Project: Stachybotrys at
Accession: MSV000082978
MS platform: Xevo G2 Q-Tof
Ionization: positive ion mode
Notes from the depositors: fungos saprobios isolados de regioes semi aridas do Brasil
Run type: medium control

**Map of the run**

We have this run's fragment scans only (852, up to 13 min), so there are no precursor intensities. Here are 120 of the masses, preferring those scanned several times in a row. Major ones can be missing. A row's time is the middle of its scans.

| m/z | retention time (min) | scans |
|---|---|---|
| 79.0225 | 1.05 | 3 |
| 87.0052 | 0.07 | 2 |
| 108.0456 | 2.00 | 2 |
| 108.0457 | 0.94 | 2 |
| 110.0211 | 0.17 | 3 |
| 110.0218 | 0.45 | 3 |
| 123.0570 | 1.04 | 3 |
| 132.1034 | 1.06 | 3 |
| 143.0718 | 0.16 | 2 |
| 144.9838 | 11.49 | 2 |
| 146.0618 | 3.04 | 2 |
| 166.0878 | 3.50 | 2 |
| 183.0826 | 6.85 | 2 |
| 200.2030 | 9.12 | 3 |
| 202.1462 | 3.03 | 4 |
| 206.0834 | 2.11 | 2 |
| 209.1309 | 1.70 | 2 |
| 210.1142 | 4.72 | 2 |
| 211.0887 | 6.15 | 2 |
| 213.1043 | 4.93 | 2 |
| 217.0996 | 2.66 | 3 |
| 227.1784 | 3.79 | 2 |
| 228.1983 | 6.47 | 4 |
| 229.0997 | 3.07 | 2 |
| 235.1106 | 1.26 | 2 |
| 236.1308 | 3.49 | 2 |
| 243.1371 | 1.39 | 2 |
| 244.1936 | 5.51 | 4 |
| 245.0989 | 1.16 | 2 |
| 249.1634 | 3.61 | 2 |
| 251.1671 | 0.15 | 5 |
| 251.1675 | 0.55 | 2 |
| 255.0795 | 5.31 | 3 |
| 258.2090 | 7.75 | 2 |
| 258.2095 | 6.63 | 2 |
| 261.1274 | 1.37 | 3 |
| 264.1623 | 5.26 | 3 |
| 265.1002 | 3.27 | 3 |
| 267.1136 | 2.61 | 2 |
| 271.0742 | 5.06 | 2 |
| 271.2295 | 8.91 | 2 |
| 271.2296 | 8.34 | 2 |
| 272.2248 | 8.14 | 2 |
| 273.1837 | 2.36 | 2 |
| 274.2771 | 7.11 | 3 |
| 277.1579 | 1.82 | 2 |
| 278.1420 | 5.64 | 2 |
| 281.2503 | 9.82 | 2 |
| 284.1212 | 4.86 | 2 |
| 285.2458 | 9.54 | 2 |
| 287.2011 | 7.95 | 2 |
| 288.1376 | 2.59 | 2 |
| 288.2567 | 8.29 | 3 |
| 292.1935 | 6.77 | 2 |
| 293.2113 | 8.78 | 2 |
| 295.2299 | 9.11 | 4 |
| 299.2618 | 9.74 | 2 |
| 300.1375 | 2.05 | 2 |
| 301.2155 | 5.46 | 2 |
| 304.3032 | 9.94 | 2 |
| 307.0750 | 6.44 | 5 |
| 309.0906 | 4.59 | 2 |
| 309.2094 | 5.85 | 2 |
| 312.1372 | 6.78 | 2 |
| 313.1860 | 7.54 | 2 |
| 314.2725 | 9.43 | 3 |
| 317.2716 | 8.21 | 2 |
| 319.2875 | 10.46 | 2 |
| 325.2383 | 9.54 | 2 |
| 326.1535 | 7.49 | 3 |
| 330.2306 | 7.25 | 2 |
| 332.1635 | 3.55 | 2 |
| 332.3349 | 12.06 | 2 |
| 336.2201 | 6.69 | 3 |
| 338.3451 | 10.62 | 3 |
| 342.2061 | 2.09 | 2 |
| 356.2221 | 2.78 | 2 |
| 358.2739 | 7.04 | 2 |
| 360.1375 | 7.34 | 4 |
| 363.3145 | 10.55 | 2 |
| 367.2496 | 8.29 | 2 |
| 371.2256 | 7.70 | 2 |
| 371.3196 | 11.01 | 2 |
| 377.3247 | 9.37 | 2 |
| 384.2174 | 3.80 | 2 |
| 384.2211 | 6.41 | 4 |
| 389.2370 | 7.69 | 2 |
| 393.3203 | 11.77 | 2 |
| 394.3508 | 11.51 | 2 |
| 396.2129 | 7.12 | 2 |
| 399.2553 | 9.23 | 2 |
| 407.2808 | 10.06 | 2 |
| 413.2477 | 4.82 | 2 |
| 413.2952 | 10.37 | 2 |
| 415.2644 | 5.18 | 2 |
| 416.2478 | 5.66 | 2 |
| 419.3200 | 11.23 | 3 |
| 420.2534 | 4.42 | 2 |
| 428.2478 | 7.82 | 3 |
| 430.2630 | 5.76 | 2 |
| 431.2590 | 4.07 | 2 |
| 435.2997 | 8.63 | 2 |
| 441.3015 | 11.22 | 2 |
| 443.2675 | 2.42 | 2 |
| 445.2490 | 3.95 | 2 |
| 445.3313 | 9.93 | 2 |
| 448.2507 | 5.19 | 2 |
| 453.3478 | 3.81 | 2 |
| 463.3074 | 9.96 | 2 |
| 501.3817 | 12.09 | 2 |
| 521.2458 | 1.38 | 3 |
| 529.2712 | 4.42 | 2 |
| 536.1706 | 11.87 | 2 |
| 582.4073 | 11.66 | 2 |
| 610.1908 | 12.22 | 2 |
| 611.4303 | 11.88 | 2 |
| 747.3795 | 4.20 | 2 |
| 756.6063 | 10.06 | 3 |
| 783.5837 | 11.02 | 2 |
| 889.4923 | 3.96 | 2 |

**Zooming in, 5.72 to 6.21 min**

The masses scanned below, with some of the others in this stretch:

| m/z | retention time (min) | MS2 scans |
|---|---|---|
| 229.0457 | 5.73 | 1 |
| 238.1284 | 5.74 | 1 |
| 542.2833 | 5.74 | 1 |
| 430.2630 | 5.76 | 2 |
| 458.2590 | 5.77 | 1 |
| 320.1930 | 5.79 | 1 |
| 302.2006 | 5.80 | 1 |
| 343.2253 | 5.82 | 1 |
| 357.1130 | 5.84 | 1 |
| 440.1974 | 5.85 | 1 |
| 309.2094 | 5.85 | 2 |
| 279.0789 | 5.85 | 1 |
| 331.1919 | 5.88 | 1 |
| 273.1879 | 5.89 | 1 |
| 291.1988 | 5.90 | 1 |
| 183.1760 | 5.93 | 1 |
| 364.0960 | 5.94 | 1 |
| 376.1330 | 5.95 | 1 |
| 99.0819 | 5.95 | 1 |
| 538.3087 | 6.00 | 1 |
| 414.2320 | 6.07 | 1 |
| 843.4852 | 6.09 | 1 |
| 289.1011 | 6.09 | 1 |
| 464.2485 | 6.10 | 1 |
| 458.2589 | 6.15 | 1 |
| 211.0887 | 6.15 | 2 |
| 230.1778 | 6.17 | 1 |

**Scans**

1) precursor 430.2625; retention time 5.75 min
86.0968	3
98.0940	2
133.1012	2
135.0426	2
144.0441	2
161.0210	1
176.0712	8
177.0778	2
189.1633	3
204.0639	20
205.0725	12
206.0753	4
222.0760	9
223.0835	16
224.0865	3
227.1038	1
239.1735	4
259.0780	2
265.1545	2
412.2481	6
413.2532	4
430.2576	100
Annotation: Likely Stachybotramide, CC1CCC2C(C)(C)C(O)CCC2(C)C12Cc1c(O)cc3c(c1O2)CN(CCO)C3=O or a close isomer (C25H35NO5, [M+H]+).
Annotated peaks:
430.2576: C25H36NO5+ (precursor)
413.2532: C25H35NO4+•
412.2481: C25H34NO4+ (H2O lost)
223.0835: C11H13NO4+•
222.0760: C11H12NO4+
205.0725: C11H11NO3+•
204.0639: C11H10NO3+
189.1633: C14H21+
176.0712: C10H10NO2+
144.0441: C9H6NO+
133.1012: C10H13+
86.0968: C5H12N+
Structure candidates for C25H35NO5 [M+H]+, most likely first:
Stachybotramide, CC1CCC2C(C)(C)C(O)CCC2(C)C12Cc1c(O)cc3c(c1O2)CN(CCO)C3=O, p=0.23
Stachybotrin, CC1CCC2C(C)(C)C(O)CCC2(C)C12Cc1c(O)cc(C3=NCCO3)c(CO)c1O2, p=0.08
Chartarlactam H, CC1CCC2C(C)(C)C(O)CCC2(C)C12Cc1c(O)cc3c(c1O2)C(=O)N(CCO)C3, p=0.05
Spirodihydrobenzofuranlactam II, CC1CCC2C(C)(C)C(O)CCC2(C)C12Cc1c(cc3c(c1O)CN(CCO)C3=O)O2, p=0.05
other, p=0.59

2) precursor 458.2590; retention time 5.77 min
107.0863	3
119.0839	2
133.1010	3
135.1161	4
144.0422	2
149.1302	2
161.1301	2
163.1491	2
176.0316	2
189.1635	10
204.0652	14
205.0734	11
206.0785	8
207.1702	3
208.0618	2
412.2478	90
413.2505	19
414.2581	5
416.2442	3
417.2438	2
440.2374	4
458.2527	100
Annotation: [M+H]+ of C26H35NO6; a weak lead is CC(C(=O)O)N1Cc2c(cc(O)c3c2OC2(C3)C(C)CCC3C(C)(C)C(O)CCC32C)C1=O or something close to it.
Annotated peaks:
458.2527: C26H36NO6+ (precursor)
412.2478: C25H34NO4+ (CH2O2 lost)
205.0734: C11H11NO3+•
204.0652: C11H10NO3+
189.1635: C14H21+
135.1161: C10H15+
Structure candidates for C26H35NO6 [M+H]+, most likely first:
CC(C(=O)O)N1Cc2c(cc(O)c3c2OC2(C3)C(C)CCC3C(C)(C)C(O)CCC32C)C1=O, p=0.40
other, p=0.60

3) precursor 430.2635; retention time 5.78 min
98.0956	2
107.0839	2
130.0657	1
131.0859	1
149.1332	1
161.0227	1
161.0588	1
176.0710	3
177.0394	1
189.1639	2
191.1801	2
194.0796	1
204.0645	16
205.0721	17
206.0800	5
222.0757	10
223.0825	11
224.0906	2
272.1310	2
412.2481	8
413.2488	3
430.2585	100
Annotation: Likely Stachybotramide, CC1CCC2C(C)(C)C(O)CCC2(C)C12Cc1c(O)cc3c(c1O2)CN(CCO)C3=O or a close isomer (C25H35NO5, [M+H]+).
Annotated peaks:
430.2585: C25H36NO5+ (precursor)
412.2481: C25H34NO4+ (H2O lost)
224.0906: C11H14NO4+
223.0825: C11H13NO4+•
222.0757: C11H12NO4+
206.0800: C11H12NO3+
205.0721: C11H11NO3+•
204.0645: C11H10NO3+
194.0796: C10H12NO3+
191.1801: C14H23+
189.1639: C14H21+
176.0710: C10H10NO2+
161.0588: C10H9O2+
161.0227: C9H5O3+
149.1332: C11H17+
131.0859: C10H11+
130.0657: C9H8N+
98.0956: C6H12N+
Structure candidates for C25H35NO5 [M+H]+, most likely first:
Stachybotramide, CC1CCC2C(C)(C)C(O)CCC2(C)C12Cc1c(O)cc3c(c1O2)CN(CCO)C3=O, p=0.23
Stachybotrin, CC1CCC2C(C)(C)C(O)CCC2(C)C12Cc1c(O)cc(C3=NCCO3)c(CO)c1O2, p=0.08
Chartarlactam H, CC1CCC2C(C)(C)C(O)CCC2(C)C12Cc1c(O)cc3c(c1O2)C(=O)N(CCO)C3, p=0.05
Spirodihydrobenzofuranlactam II, CC1CCC2C(C)(C)C(O)CCC2(C)C12Cc1c(cc3c(c1O)CN(CCO)C3=O)O2, p=0.05
other, p=0.59

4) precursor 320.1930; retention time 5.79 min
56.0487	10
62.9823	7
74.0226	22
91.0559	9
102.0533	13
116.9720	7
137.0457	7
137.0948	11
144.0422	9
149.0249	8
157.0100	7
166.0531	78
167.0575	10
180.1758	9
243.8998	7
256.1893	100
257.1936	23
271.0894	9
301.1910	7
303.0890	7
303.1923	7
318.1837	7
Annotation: Low-mass fragments fit 74.0226 C2H4NO2+, 56.0487 C3H6N+. Ranked ion formulas (unconfirmed): C15H30NO4S+ 0.38.

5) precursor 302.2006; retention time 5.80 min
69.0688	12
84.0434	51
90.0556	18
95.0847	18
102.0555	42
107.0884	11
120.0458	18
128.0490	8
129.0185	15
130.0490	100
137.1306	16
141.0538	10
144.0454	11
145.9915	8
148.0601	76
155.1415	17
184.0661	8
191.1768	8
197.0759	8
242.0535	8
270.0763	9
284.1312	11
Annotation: Tentatively Glu-C10:0, CCCCCCCCCC(=O)NC(CCC(=O)O)C(=O)O (C15H27NO5, [M+H]+). Likely class: Carboxylic acids and derivatives.
Annotated peaks:
148.0601: C5H10NO4+
141.0538: C7H9O3+
130.0490: C5H8NO3+
129.0185: C5H5O4+
128.0490: C9H6N+
102.0555: C4H8NO2+
95.0847: C7H11+
90.0556: C3H8NO2+
84.0434: C4H6NO+
69.0688: C5H9+
Structure candidates for C15H27NO5 [M+H]+, most likely first:
Glu-C10:0, CCCCCCCCCC(=O)NC(CCC(=O)O)C(=O)O, p=0.52
other, p=0.48

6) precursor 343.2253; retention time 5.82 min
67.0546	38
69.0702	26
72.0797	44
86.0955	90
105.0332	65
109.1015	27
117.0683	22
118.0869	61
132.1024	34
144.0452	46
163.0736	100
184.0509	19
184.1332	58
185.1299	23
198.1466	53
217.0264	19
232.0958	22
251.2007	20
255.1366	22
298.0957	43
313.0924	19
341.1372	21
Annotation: Ion formula probably C17H31N2O5+.

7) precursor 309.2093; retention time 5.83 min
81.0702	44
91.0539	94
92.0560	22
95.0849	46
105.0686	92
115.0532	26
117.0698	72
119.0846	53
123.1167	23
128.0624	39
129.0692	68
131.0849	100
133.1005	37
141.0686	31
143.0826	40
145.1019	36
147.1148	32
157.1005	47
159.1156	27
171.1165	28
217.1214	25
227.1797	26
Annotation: Ion formula probably C18H29O4+.
Annotated peaks:
227.1797: C17H23+
159.1156: C12H15+
157.1005: C12H13+
145.1019: C11H13+
141.0686: C11H9+
133.1005: C10H13+
131.0849: C10H11+
129.0692: C10H9+
128.0624: C10H8+•
123.1167: C9H15+
119.0846: C9H11+
117.0698: C9H9+
115.0532: C9H7+
105.0686: C8H9+
95.0849: C7H11+
91.0539: C7H7+
81.0702: C6H9+

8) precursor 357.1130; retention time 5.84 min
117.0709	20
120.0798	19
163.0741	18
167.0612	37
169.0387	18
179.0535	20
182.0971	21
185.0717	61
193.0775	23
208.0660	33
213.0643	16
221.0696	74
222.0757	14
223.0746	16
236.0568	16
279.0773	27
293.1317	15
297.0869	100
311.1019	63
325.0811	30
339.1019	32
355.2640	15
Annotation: Losses from the precursor: CH2O2 to 311.1019, C2H4O2 to 297.0869.

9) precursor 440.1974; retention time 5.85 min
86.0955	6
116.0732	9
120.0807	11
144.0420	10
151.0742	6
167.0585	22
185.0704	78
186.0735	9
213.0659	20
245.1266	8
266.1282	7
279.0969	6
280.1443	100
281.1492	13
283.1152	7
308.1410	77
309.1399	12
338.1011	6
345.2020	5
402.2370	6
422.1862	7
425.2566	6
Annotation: Ion C22H26N5O5+, likely [M+H]+ of C22H25N5O5; structure open. A better scan would help confirm this.
Annotated peaks:
280.1443: C17H18N3O+
279.0969: C13H15N2O5+
266.1282: C16H16N3O+
213.0659: C12H9N2O2+
185.0704: C11H9N2O+
167.0585: C8H9NO3+•
151.0742: C9H11O2+
120.0807: C8H10N+
86.0955: C5H12N+
Structure candidates for C22H25N5O5 [M+H]+, most likely first:
CC(C)CC(NC(=O)c1cc2c(cn1)[nH]c1ccccc12)C(=O)NC(CC(N)=O)C(=O)O (in silico), p=0.13
other, p=0.87

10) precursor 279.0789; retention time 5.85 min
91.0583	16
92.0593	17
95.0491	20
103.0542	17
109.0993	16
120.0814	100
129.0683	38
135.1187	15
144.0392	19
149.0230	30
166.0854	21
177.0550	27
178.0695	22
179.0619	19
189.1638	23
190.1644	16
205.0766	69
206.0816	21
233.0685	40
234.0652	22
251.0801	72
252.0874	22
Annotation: Losses from the precursor: CO to 251.0801, C2H2O3 to 205.0766. Low-mass fragments fit 120.0814 C8H10N+, 103.0542 C8H7+. Commonly read as 120.0814 (phenylalanine immonium), though other structures fit.

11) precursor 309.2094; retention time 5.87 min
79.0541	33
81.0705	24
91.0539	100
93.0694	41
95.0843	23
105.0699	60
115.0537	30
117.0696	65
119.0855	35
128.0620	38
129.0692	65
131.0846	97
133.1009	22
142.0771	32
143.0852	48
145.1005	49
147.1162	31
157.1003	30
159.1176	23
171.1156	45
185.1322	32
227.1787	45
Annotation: Ion formula probably C18H29O4+.
Annotated peaks:
227.1787: C17H23+
159.1176: C12H15+
157.1003: C12H13+
147.1162: C11H15+
145.1005: C11H13+
143.0852: C11H11+
142.0771: C11H10+•
133.1009: C10H13+
131.0846: C10H11+
129.0692: C10H9+
128.0620: C10H8+•
119.0855: C9H11+
117.0696: C9H9+
115.0537: C9H7+
105.0699: C8H9+
95.0843: C7H11+
93.0694: C7H9+
91.0539: C7H7+
81.0705: C6H9+
79.0541: C6H7+

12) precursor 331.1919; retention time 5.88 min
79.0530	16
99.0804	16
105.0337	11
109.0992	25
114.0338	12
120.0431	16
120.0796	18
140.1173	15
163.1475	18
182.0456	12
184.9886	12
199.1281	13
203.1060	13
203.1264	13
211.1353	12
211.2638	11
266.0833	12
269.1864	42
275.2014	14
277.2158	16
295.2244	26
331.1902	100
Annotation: Low-mass fragments fit 163.1475 C12H19+, 140.1173 C7H14N3+.

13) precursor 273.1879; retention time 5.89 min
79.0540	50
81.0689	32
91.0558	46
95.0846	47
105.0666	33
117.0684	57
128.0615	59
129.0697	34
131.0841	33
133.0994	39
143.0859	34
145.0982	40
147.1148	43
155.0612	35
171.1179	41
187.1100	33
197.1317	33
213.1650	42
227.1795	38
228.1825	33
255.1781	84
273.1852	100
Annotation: Ion formula C18H25O2+; adduct and structure open. A better scan would help confirm this.

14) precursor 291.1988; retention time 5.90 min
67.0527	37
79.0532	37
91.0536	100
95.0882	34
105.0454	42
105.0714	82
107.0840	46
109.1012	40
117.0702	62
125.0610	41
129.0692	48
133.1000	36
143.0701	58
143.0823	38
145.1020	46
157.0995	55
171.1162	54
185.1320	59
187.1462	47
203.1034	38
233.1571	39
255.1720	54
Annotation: Ion formula C18H27O3+; adduct and structure open.
Annotated peaks:
255.1720: C18H23O+ (2 H2O lost)
185.1320: C14H17+
171.1162: C13H15+
145.1020: C11H13+
143.0701: C7H11O3+
133.1000: C10H13+
129.0692: C10H9+
117.0702: C9H9+
109.1012: C8H13+
91.0536: C7H7+
79.0532: C6H7+
Structure candidates for C18H26O3 [M+H]+, most likely first:
oxabolone, CC12CCC3C4CCC(=O)C(O)=C4CCC3C1CCC2O, p=0.17
other, p=0.83

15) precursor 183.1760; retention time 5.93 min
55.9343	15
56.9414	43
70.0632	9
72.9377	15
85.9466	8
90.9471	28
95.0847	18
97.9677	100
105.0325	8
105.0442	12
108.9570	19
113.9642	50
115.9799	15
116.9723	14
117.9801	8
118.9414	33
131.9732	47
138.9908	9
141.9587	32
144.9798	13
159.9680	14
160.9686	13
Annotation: Ion formula probably C12H23O+. Much of the strong signal is not assigned to this ion.

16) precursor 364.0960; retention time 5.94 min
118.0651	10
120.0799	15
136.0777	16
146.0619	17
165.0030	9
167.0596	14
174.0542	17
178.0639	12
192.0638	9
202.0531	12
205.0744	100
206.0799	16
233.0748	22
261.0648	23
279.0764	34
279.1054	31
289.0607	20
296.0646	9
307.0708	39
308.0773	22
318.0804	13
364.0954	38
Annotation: Losses from the precursor: C2H5NO2 to 289.0607. Low-mass fragments fit 120.0799 C8H10N+, 118.0651 C8H8N+. Commonly read as 120.0799 (phenylalanine immonium), though other structures fit.

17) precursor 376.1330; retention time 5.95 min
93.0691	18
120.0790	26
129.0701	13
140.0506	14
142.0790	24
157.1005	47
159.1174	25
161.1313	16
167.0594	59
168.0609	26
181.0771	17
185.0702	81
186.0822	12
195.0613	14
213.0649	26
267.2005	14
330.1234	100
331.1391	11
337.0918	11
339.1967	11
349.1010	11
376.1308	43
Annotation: Ion C21H18N3O4+, likely [M+H]+ of C21H17N3O4; structure open.
Annotated peaks:
376.1308: C21H18N3O4+ (precursor)
330.1234: C20H16N3O2+ (CH2O2 lost)
213.0649: C12H9N2O2+
185.0702: C11H9N2O+
167.0594: C11H7N2+
157.1005: C12H13+
129.0701: C10H9+
93.0691: C7H9+

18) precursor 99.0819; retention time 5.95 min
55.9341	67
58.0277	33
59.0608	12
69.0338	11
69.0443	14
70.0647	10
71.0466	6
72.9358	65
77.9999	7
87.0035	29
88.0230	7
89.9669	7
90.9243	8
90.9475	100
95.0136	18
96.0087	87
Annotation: Low-mass fragments fit 69.0338 C4H5O+.

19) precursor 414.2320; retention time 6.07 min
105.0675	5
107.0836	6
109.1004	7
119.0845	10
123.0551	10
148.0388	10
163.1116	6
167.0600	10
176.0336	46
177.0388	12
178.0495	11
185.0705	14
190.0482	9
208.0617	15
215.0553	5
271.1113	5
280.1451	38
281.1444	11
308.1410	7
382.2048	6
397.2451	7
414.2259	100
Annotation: Ion C24H32NO5+, likely [M+H]+ of C24H31NO5; structure open. A better scan would help confirm this.
Annotated peaks:
414.2259: C24H32NO5+ (precursor)
308.1410: C20H20O3+•
280.1451: C19H20O2+•
190.0482: C10H8NO3+
178.0495: C9H8NO3+
176.0336: C9H6NO3+
163.1116: C11H15O+
148.0388: C8H6NO2+
119.0845: C9H11+
109.1004: C8H13+

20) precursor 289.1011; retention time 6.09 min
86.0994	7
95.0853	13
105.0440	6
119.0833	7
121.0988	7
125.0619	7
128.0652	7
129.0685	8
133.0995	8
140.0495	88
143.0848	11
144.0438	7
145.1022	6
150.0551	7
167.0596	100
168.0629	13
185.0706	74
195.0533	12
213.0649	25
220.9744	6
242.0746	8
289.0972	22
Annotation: Low-mass fragments fit 143.0848 C11H11+, 105.0440 C6H5N2+, 95.0853 C7H11+.

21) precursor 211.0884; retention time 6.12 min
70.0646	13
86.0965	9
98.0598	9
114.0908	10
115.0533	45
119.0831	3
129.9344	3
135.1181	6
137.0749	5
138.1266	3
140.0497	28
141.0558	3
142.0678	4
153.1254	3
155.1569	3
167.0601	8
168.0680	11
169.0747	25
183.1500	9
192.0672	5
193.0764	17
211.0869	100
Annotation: Ion C13H11N2O+, likely [M+H]+ of C13H10N2O; structure open.
Annotated peaks:
211.0869: C13H11N2O+ (precursor)
193.0764: C13H9N2+ (H2O lost)
192.0672: C13H8N2+•
169.0747: C11H9N2+ (C2H2O lost)
168.0680: C11H8N2+•
167.0601: C11H7N2+ (C2H4O lost)
140.0497: C10H6N+ (C3H5NO lost)
115.0533: C9H7+ (C4H4N2O lost)

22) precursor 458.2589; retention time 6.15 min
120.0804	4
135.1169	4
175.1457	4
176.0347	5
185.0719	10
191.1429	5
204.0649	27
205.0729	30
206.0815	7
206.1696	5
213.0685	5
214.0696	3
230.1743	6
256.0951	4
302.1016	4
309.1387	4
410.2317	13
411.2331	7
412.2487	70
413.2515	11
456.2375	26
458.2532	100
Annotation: [M+H]+ of C26H35NO6, probably CC(C(=O)O)N1Cc2c(cc(O)c3c2OC2(C3)C(C)CCC3C(C)(C)C(O)CCC32C)C1=O.
Annotated peaks:
458.2532: C26H36NO6+ (precursor)
412.2487: C25H34NO4+ (CH2O2 lost)
410.2317: C25H32NO4+ (CH4O2 lost)
302.1016: C16H16NO5+
256.0951: C15H14NO3+
230.1743: C12H24NO3+
214.0696: C9H12NO5+
213.0685: C17H9+
206.0815: C11H12NO3+
205.0729: C11H11NO3+•
204.0649: C11H10NO3+
191.1429: C13H19O+
176.0347: C9H6NO3+
135.1169: C10H15+
120.0804: C8H10N+
Structure candidates for C26H35NO6 [M+H]+, most likely first:
CC(C(=O)O)N1Cc2c(cc(O)c3c2OC2(C3)C(C)CCC3C(C)(C)C(O)CCC32C)C1=O, p=0.71
other, p=0.29

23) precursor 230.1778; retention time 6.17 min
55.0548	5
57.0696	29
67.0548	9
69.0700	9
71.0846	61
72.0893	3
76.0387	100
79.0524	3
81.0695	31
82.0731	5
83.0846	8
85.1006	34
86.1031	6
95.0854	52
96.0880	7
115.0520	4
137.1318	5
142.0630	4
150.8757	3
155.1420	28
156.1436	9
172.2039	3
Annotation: [M+H]+ of C12H23NO3; a weak lead is Gly-C10:0, CCCCCCCCCC(=O)NCC(=O)O or something close to it. Likely class: Carboxylic acids and derivatives.
Annotated peaks:
155.1420: C10H19O+ (C2H5NO2 lost)
137.1318: C10H17+ (C2H7NO3 lost)
95.0854: C7H11+
85.1006: C6H13+
83.0846: C6H11+
81.0695: C6H9+
76.0387: C2H6NO2+
71.0846: C5H11+
69.0700: C5H9+
67.0548: C5H7+
57.0696: C4H9+
55.0548: C4H7+
Structure candidates for C12H23NO3 [M+H]+, most likely first:
Gly-C10:0, CCCCCCCCCC(=O)NCC(=O)O, p=0.44
other, p=0.56

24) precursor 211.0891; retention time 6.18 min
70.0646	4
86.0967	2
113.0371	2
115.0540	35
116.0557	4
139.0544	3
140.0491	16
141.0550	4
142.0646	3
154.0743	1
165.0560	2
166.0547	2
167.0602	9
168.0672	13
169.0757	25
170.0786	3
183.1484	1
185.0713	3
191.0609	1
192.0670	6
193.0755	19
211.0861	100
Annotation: [M+H]+ of C13H10N2O; a weak lead is 1-acetyl beta carboline, CC(=O)c1nccc2c1[nH]c1ccccc12 or something close to it.
Annotated peaks:
211.0861: C13H11N2O+ (precursor)
193.0755: C13H9N2+ (H2O lost)
192.0670: C13H8N2+•
185.0713: C11H9N2O+ (C2H2 lost)
169.0757: C11H9N2+ (C2H2O lost)
168.0672: C11H8N2+•
167.0602: C11H7N2+ (C2H4O lost)
142.0646: C10H8N+ (C3H3NO lost)
140.0491: C10H6N+ (C3H5NO lost)
139.0544: C11H7+ (C2H4N2O lost)
115.0540: C9H7+ (C4H4N2O lost)
Structure candidates for C13H10N2O [M+H]+, most likely first:
1-acetyl beta carboline, CC(=O)c1nccc2c1[nH]c1ccccc12, p=0.47
1-(1H-perimidin-2-yl)ethanone, CC(=O)C1=Nc2cccc3cccc(c23)N1, p=0.06
1-(9H-pyrido[3,4-b]indol-4-yl)ethanone, CC(=O)c1cncc2[nH]c3ccccc3c12, p=0.03
other, p=0.44

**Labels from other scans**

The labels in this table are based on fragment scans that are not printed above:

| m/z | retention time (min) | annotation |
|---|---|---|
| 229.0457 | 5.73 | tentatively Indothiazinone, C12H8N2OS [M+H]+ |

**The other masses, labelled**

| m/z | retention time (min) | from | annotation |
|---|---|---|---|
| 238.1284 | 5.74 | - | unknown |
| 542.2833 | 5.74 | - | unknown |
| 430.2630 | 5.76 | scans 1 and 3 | likely Stachybotramide or an isomer, C25H35NO5 [M+H]+ |
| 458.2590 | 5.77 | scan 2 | tentatively CC(C(=O)O)N1Cc2c(cc(O)c3c2OC2(C3)C(C)CCC3C(C)(C)C(O)CCC32C)C1=O or an isomer, C26H35NO6 [M+H]+ |
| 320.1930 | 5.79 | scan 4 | unknown |
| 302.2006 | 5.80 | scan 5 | tentatively Glu-C10:0, C15H27NO5 [M+H]+ |
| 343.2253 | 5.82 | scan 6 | tentatively C17H31N2O5+ |
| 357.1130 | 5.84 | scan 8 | unknown |
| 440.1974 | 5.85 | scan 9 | probably C22H25N5O5 [M+H]+ |
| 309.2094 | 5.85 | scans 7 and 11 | tentatively C18H29O4+ |
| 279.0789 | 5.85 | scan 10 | unknown |
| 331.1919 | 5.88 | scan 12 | unknown |
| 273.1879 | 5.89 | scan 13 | probably C18H25O2+ |
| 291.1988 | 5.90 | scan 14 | C18H27O3+ |
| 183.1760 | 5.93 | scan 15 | tentatively C12H23O+ (the spectrum may be mixed) |
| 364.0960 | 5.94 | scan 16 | unknown |
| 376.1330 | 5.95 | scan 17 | probably C21H17N3O4 [M+H]+ |
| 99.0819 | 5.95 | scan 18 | unknown |
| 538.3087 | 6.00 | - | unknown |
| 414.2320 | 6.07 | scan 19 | probably C24H31NO5 [M+H]+ |
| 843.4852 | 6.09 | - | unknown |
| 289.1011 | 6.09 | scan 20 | unknown |
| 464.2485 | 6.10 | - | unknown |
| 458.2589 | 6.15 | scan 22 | likely CC(C(=O)O)N1Cc2c(cc(O)c3c2OC2(C3)C(C)CCC3C(C)(C)C(O)CCC32C)C1=O, C26H35NO6 [M+H]+ |
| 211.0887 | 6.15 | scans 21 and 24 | tentatively 1-acetyl beta carboline or an isomer, C13H10N2O [M+H]+ |
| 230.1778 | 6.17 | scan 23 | tentatively Gly-C10:0 or an isomer, C12H23NO3 [M+H]+ |